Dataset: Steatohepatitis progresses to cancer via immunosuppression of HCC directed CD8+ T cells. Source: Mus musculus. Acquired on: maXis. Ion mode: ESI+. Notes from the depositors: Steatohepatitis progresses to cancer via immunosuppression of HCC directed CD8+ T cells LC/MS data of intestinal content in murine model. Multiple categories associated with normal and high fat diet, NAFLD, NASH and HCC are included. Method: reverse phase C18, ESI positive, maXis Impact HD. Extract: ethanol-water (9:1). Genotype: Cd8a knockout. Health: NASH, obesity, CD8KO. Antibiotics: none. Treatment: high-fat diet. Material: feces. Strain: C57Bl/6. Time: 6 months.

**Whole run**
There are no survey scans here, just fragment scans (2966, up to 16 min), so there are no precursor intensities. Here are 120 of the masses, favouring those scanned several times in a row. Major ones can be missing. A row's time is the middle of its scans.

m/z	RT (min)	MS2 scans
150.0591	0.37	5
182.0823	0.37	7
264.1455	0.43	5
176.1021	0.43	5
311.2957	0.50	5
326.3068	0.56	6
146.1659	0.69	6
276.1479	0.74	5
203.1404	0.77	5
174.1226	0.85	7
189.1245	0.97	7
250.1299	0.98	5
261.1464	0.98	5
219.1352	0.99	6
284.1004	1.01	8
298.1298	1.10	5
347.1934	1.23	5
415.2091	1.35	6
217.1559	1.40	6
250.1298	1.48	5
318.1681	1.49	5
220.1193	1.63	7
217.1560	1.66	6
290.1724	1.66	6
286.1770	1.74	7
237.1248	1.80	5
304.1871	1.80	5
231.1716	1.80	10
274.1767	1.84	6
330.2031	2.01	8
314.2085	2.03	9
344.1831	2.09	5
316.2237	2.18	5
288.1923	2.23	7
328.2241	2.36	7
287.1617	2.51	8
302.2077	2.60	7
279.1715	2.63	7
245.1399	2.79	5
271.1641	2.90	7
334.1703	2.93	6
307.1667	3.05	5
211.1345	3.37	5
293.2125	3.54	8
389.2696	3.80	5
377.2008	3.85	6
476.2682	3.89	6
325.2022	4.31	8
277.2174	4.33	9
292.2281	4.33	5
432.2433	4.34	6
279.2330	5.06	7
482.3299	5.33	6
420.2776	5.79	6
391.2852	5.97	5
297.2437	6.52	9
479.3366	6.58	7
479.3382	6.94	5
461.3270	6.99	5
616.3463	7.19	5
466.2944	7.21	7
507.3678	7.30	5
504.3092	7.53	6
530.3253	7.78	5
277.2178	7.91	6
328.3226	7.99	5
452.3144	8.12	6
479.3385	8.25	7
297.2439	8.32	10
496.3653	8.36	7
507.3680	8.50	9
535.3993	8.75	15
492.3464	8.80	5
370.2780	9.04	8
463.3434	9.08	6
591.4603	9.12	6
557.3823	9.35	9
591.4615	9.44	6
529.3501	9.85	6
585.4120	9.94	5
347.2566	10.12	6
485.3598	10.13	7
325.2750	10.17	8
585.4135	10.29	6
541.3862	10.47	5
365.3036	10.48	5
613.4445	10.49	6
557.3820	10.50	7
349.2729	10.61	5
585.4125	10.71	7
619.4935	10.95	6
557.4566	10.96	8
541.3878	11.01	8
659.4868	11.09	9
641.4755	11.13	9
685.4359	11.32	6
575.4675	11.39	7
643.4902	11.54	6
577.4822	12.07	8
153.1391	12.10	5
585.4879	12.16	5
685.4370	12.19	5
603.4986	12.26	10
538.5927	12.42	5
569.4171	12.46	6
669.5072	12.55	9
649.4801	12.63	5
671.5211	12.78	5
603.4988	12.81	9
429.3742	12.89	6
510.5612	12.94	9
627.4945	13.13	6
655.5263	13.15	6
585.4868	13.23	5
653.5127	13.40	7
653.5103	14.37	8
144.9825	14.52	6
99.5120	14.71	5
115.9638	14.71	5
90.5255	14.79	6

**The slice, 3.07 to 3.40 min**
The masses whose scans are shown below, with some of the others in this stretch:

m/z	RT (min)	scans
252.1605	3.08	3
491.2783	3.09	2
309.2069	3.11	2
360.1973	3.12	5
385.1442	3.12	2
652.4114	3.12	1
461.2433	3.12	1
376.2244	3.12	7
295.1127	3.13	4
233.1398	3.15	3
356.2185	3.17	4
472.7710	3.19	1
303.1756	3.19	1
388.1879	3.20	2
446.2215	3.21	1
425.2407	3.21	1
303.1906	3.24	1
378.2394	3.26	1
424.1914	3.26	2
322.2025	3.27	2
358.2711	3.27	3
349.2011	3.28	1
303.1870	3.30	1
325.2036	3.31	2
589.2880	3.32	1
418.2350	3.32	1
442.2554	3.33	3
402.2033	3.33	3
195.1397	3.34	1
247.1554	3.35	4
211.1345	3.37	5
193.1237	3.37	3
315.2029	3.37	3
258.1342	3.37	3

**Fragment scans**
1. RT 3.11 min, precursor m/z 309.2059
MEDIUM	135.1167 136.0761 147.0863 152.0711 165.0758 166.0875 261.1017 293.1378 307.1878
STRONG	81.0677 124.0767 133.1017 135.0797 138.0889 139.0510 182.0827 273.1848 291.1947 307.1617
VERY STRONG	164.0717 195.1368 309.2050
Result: Neutral losses: H2O to 291.1947, 2 H2O to 273.1848. Low-mass fragments fit 133.1017 C10H13+.

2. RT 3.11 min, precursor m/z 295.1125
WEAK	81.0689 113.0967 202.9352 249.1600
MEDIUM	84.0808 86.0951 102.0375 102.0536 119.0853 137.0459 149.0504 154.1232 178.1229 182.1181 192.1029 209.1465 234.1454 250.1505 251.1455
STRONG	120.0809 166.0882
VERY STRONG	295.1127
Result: Ion C14H19N2O3S+, likely [M+H]+ of C14H18N2O3S; structure open. A better scan would help confirm this. (p = 0.73).
Assigned peaks: 81.0689 C6H9+; 84.0808 C5H10N+; 86.0951 C5H12N+; 102.0375 C4H8NS+ (loss of C10H11NO3); 102.0536 C4H8NO2+ (loss of C10H11NOS); 113.0967 C7H13O+ (loss of C7H6N2O2S); 119.0853 C9H11+ (loss of C5H8N2O3S); 120.0809 C8H10N+ (loss of C6H9NO3S); 154.1232 C9H16NO+ (loss of C5H3NO2S); 178.1229 C11H16NO+ (loss of C3H3NO2S); 182.1181 C10H16NO2+ (loss of C4H3NOS); 192.1029 C11H14NO2+ (loss of C3H5NOS); 295.1127 C14H19N2O3S+ (precursor)

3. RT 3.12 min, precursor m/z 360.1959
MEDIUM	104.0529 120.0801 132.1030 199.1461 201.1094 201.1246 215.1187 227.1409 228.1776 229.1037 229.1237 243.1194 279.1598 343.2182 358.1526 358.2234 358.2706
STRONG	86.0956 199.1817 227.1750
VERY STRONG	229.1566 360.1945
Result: Ion C16H30N3O4S+, likely [M+H]+ of C16H29N3O4S; structure open. (p = 0.78).
Chance of each structure for C16H29N3O4S [M+H]+: Met-Pro-Ile, CCC(C)C(NC(=O)C1CCCN1C(=O)C(N)CCSC)C(=O)O (0.15); Met-Pro-Leu, CSCCC(N)C(=O)N1CCCC1C(=O)NC(CC(C)C)C(=O)O (0.05); something else (0.80)
Assigned peaks: 86.0956 C5H12N+; 104.0529 C4H10NS+; 120.0801 C8H10N+; 132.1030 C6H14NO2+; 199.1817 C11H23N2O+ (loss of C5H7NO3S); 201.1246 C9H17N2O3+ (loss of C7H13NOS); 215.1187 C13H15N2O+; 227.1750 C12H23N2O2+ (loss of C4H7NO2S); 229.1037 C15H17S+; 360.1945 C16H30N3O4S+ (precursor)

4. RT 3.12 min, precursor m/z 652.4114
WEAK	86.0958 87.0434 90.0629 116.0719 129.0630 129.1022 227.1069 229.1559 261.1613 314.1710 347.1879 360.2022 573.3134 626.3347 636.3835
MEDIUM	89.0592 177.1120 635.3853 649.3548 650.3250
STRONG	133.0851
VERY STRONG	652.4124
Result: [M+NH4]+ of C28H58O15, probably HO-PEG14-OH, OCCOCCOCCOCCOCCOCCOCCOCCOCCOCCOCCOCCOCCOCCO. (p = 0.83). Likely class: Organooxygen compounds.
Chance of each structure for C28H58O15 [M+NH4]+: HO-PEG14-OH, OCCOCCOCCOCCOCCOCCOCCOCCOCCOCCOCCOCCOCCOCCO (0.83); something else (0.17)
Assigned peaks: 87.0434 C4H7O2+; 89.0592 C4H9O2+ (*CCOCCO); 133.0851 C6H13O3+ (*CCOCCOCCO); 177.1120 C8H17O4+ (*CCOCCOCCOCCO); 227.1069 C15H15O2+; 261.1613 C20H21+; 635.3853 C28H59O15+ (loss of NH3); 636.3835 C27H58NO15+ (loss of CH4); 652.4124 C28H62NO15+ (precursor)

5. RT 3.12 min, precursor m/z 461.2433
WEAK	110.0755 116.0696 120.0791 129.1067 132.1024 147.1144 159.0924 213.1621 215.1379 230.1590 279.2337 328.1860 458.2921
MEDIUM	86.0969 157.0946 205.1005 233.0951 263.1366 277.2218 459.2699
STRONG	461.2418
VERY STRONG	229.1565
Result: Ion C20H37N4O6S+, likely [M+H]+ of C20H36N4O6S; structure open. A better scan would help confirm this. (p = 0.92).
Chance of each structure for C20H36N4O6S [M+H]+: CCC(C)C(NC(=O)C1CCCN1C(=O)C(CCSC)NC(=O)C(N)C(C)O)C(=O)O (in silico) (0.11); CSCCC(NC(=O)C(N)C(C)O)C(=O)N1CCCC1C(=O)NC(CC(C)C)C(=O)O (in silico) (0.05); something else (0.84)
Assigned peaks: 86.0969 C5H12N+; 116.0696 C5H10NO2+; 120.0791 C8H10N+; 132.1024 C6H14NO2+; 147.1144 C6H15N2O2+; 213.1621 C16H21+; 215.1379 C10H19N2O3+; 461.2418 C20H37N4O6S+ (precursor)

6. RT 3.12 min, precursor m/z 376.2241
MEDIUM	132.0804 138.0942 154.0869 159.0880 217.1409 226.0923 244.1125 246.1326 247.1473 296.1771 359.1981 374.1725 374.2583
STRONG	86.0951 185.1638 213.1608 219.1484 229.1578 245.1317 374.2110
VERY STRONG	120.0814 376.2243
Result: Ion C20H30N3O4+, likely [M+H]+ of C20H29N3O4; structure open. A better scan would help confirm this. (p = 0.74).
Chance of each structure for C20H29N3O4 [M+H]+: Ile-Phe-Pro, CCC(C)C(N)C(=O)NC(Cc1ccccc1)C(=O)N1CCCC1C(=O)O (0.10); Leu-Phe-Pro, CC(C)CC(N)C(=O)NC(Cc1ccccc1)C(=O)N1CCCC1C(=O)O (0.10); Phe-Leu-Pro, CC(C)CC(NC(=O)C(N)Cc1ccccc1)C(=O)N1CCCC1C(=O)O (0.07); Phe-Ile-Pro, CCC(C)C(NC(=O)C(N)Cc1ccccc1)C(=O)N1CCCC1C(=O)O (0.06); Phe-Pro-Ile, CCC(C)C(NC(=O)C1CCCN1C(=O)C(N)Cc1ccccc1)C(=O)O (0.05); something else (0.62)
Assigned peaks: 86.0951 C5H12N+; 120.0814 C8H10N+; 132.0804 C9H10N+; 154.0869 C8H12NO2+; 185.1638 C10H21N2O+ (loss of C10H9NO3); 213.1608 C11H21N2O2+ (loss of C9H9NO2); 219.1484 C13H19N2O+ (loss of C7H11NO3); 229.1578 C16H21O+ (loss of C4H9N3O3); 244.1125 C18H14N+; 245.1317 C19H17+; 247.1473 C19H19+; 296.1771 C18H22N3O+; 359.1981 C20H27N2O4+ (loss of NH3); 376.2243 C20H30N3O4+ (precursor)

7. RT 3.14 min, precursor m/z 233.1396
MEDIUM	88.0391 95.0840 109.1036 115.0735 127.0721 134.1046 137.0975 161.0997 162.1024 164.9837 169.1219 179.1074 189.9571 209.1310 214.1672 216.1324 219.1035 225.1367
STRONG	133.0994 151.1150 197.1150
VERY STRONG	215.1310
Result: Ion formula C11H21O5+; adduct and structure open. A better scan would help confirm this.

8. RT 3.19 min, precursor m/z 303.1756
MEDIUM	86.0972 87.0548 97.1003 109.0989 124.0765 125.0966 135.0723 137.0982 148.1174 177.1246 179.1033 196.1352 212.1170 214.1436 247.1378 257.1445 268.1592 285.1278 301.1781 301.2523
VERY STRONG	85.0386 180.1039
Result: Low-mass fragments fit 97.1003 C7H13+, 87.0548 C3H7N2O+, 86.0972 C5H12N+, 85.0386 C3H5N2O+.

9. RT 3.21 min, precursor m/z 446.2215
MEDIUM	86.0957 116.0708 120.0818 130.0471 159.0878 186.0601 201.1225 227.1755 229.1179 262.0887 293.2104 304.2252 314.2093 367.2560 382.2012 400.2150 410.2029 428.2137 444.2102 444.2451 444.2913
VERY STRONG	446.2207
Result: Neutral losses: H2O to 428.2137, 2 H2O to 410.2029, CH2O2 to 400.2150. Low-mass fragments fit 116.0708 C5H10NO2+, 86.0957 C5H12N+.

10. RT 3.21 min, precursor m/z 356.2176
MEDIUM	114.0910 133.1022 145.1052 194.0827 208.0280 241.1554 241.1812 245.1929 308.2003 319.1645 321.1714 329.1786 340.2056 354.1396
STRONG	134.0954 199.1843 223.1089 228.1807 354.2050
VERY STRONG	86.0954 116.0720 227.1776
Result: Ion C17H30N3O5+, likely [M+H]+ of C17H29N3O5; structure open. A better scan would help confirm this. (p = 0.72).
Chance of each structure for C17H29N3O5 [M+H]+: CCCNC1OC1C(=O)NC(C(=O)N1CCCC1C(=O)O)C(C)CC (0.10); CCCNC(=O)C1OC1NC(C(=O)N1CCCC1C(=O)O)C(C)CC (0.03); something else (0.87)
Assigned peaks: 86.0954 C5H12N+; 114.0910 C6H12NO+; 116.0720 C5H10NO2+; 133.1022 C10H13+; 134.0954 C9H12N+; 194.0827 C10H12NO3+ (loss of C7H18N2O2); 223.1089 C11H15N2O3+ (loss of C6H15NO2); 227.1776 C12H23N2O2+ (loss of C5H7NO3); 241.1554 C12H21N2O3+ (loss of C5H9NO2); 241.1812 C14H25O3+ (loss of C3H5N3O2)

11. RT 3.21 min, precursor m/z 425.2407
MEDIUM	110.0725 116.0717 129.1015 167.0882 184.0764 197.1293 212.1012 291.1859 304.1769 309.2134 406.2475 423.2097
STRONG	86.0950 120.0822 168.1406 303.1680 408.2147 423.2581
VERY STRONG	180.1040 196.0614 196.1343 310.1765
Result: Neutral losses: NH3 to 408.2147. Low-mass fragments fit 116.0717 C5H10NO2+, 86.0950 C5H12N+.

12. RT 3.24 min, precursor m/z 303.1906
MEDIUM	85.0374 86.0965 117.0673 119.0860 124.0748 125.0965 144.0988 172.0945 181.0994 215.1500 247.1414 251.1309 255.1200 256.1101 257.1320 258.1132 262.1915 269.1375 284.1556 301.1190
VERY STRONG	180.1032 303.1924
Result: Low-mass fragments fit 119.0860 C9H11+, 86.0965 C5H12N+.

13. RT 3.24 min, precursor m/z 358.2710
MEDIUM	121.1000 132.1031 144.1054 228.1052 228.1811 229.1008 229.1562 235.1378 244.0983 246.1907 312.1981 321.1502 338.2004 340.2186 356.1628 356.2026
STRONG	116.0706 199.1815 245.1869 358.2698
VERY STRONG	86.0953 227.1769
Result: Tentative composition C18H36N3O4+. (p = 0.84).
Chance of each structure for C18H35N3O4 [M+H]+: Leu-leu-leu, CC(C)CC(N)C(=O)NC(CC(C)C)C(=O)NC(CC(C)C)C(=O)O (0.14); Ile-Ile-Ile, CCC(C)C(N)C(=O)NC(C(=O)NC(C(=O)O)C(C)CC)C(C)CC (0.11); Leu-Ile-Ile, CCC(C)C(NC(=O)C(NC(=O)C(N)CC(C)C)C(C)CC)C(=O)O (0.06); Ile-Leu-Leu, CCC(C)C(N)C(=O)NC(CC(C)C)C(=O)NC(CC(C)C)C(=O)O (0.05); Ile-Ile-Leu, CCC(C)C(N)C(=O)NC(C(=O)NC(CC(C)C)C(=O)O)C(C)CC (0.05); something else (0.59)
Assigned peaks: 86.0953 C5H12N+; 116.0706 C5H10NO2+; 121.1000 C9H13+; 132.1031 C6H14NO2+; 199.1815 C11H23N2O+ (loss of C7H13NO3); 245.1869 C12H25N2O3+ (loss of C6H11NO); 358.2698 C18H36N3O4+ (precursor)

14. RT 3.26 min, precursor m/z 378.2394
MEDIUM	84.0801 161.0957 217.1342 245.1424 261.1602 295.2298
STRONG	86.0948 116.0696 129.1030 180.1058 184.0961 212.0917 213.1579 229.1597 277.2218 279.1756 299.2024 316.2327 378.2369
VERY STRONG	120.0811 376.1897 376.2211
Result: Ion C20H32N3O4+, likely [M+H]+ of C20H31N3O4; structure open. A better scan would help confirm this. (p = 0.92).
Assigned peaks: 84.0801 C5H10N+; 86.0948 C5H12N+; 116.0696 C5H10NO2+; 120.0811 C8H10N+; 129.1030 C6H13N2O+; 161.0957 C11H13O+; 184.0961 C9H14NO3+ (loss of C11H18N2O); 212.0917 C10H14NO4+ (loss of C10H18N2); 213.1579 C11H21N2O2+ (loss of C9H11NO2); 217.1342 C13H17N2O+ (loss of C7H15NO3); 229.1597 C16H21O+ (loss of C4H11N3O3); 261.1602 C15H21N2O2+ (loss of C5H11NO2); 295.2298 C18H31O3+ (loss of C2HN3O); 378.2369 C20H32N3O4+ (precursor)

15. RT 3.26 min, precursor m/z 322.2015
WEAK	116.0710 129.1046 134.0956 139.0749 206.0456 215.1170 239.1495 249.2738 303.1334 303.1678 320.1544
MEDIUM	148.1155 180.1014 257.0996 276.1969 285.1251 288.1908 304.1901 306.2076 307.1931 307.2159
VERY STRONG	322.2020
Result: Ion formula C18H28NO4+; adduct and structure open.

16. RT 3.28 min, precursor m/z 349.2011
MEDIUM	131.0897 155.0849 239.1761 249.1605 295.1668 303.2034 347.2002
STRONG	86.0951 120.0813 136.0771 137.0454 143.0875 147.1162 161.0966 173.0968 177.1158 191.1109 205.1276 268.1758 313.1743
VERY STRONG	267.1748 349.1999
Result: Neutral losses: 3 H2O to 295.1668. Low-mass fragments fit 120.0813 C8H10N+, 86.0951 C5H12N+.

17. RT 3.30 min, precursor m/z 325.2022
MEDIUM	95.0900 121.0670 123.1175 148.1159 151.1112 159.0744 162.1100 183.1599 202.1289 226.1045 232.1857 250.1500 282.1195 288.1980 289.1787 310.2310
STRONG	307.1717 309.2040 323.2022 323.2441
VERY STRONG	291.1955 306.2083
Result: Tentative composition C18H29O5+. This spectrum alone may not be enough to confirm it.

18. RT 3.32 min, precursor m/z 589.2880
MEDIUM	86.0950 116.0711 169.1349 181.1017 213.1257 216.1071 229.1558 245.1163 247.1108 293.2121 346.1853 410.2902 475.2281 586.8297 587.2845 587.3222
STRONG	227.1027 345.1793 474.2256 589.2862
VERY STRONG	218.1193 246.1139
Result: Ion C29H41N4O9+, likely [M+H]+ of C29H40N4O9; structure open. (p = 0.89).
Assigned peaks: 86.0950 C5H12N+; 116.0711 C5H10NO2+; 169.1349 C9H17N2O+; 181.1017 C14H13+; 218.1193 C13H16NO2+; 227.1027 C10H15N2O4+; 229.1558 C11H21N2O3+; 245.1163 C15H17O3+; 246.1139 C14H16NO3+; 247.1108 C18H15O+; 293.2121 C18H29O3+; 474.2256 C24H32N3O7+ (loss of C5H9NO2); 589.2862 C29H41N4O9+ (precursor)

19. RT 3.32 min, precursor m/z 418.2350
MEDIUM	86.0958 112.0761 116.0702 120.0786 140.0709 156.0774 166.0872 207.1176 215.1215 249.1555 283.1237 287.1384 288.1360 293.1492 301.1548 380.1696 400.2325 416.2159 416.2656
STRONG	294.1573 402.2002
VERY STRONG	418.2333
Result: Low-mass fragments fit 116.0702 C5H10NO2+, 86.0958 C5H12N+. Ranked ion formulas (unconfirmed): C20H37NO6P+, score 0.29.

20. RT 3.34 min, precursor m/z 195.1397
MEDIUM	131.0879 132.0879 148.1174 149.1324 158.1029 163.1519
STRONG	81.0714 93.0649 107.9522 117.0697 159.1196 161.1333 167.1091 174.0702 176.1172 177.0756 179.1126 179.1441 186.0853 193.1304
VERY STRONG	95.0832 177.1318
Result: Ion formula C12H19O2+; adduct and structure open. A better scan would help confirm this.

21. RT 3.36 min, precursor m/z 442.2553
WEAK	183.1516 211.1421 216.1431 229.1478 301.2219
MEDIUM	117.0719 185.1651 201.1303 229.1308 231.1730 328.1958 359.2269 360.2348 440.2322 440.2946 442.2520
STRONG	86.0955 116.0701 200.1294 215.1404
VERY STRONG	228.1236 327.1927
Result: [M+H]+ of C21H35N3O7; a weak lead is COC(=O)CCC(=O)NC(CC(C)C)C(=O)NC(C(=O)N1CCCC1C(=O)O)C(C)C or something close to it. (p = 0.52).
Chance of each structure for C21H35N3O7 [M+H]+: COC(=O)CCC(=O)NC(CC(C)C)C(=O)NC(C(=O)N1CCCC1C(=O)O)C(C)C (0.11); CC(C)CC(NC(=O)CCCC(=O)O)C(=O)NC(C(=O)N1CCCC1C(=O)O)C(C)C (in silico) (0.03); something else (0.86)
Assigned peaks: 86.0955 C5H12N+; 116.0701 C5H10NO2+; 185.1651 C10H21N2O+; 200.1294 C10H18NO3+; 211.1421 C11H19N2O2+; 215.1404 C10H19N2O3+; 228.1236 C11H18NO4+; 231.1730 C16H23O+; 327.1927 C16H27N2O5+ (loss of C5H9NO2); 360.2348 C18H34NO6+ (loss of C3H2N2O); 442.2520 C21H36N3O7+ (precursor)

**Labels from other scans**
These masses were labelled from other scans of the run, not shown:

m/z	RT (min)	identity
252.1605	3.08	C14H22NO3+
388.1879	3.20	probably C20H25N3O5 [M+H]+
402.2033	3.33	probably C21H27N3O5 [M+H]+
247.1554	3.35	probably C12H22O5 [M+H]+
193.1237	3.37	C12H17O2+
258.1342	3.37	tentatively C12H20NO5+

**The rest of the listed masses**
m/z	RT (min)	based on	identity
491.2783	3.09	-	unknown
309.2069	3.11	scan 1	unknown
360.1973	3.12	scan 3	probably C16H29N3O4S [M+H]+
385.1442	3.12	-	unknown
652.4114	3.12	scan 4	likely HO-PEG14-OH, C28H58O15 [M+NH4]+, usually a lab contaminant
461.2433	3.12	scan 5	probably C20H36N4O6S [M+H]+
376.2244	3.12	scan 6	probably C20H29N3O4 [M+H]+
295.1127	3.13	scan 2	probably C14H18N2O3S [M+H]+
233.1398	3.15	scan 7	probably C11H21O5+
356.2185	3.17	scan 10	probably C17H29N3O5 [M+H]+
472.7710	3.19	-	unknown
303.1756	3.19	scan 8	unknown
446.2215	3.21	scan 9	unknown
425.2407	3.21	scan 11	unknown
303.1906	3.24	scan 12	unknown
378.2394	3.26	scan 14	probably C20H31N3O4 [M+H]+
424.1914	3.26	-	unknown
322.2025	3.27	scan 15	probably C18H28NO4+
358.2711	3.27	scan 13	tentatively C18H36N3O4+
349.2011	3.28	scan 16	unknown
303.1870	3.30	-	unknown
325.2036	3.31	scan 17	tentatively C18H29O5+
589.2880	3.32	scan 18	probably C29H40N4O9 [M+H]+
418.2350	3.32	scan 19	unknown
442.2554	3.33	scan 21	tentatively COC(=O)CCC(=O)NC(CC(C)C)C(=O)NC(C(=O)N1CCCC1C(=O)O)C(C)C or an isomer, C21H35N3O7 [M+H]+
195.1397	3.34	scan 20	probably C12H19O2+
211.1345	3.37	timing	probably [M+H-2H2O]+ of the molecule that gives 247.1554 (C12H22O5)
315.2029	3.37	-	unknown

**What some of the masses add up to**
- At 3.35 min, 2 masses probably come from one molecule, C12H22O5: 247.1554 [M+H]+ and 211.1345 [M+H-2H2O]+.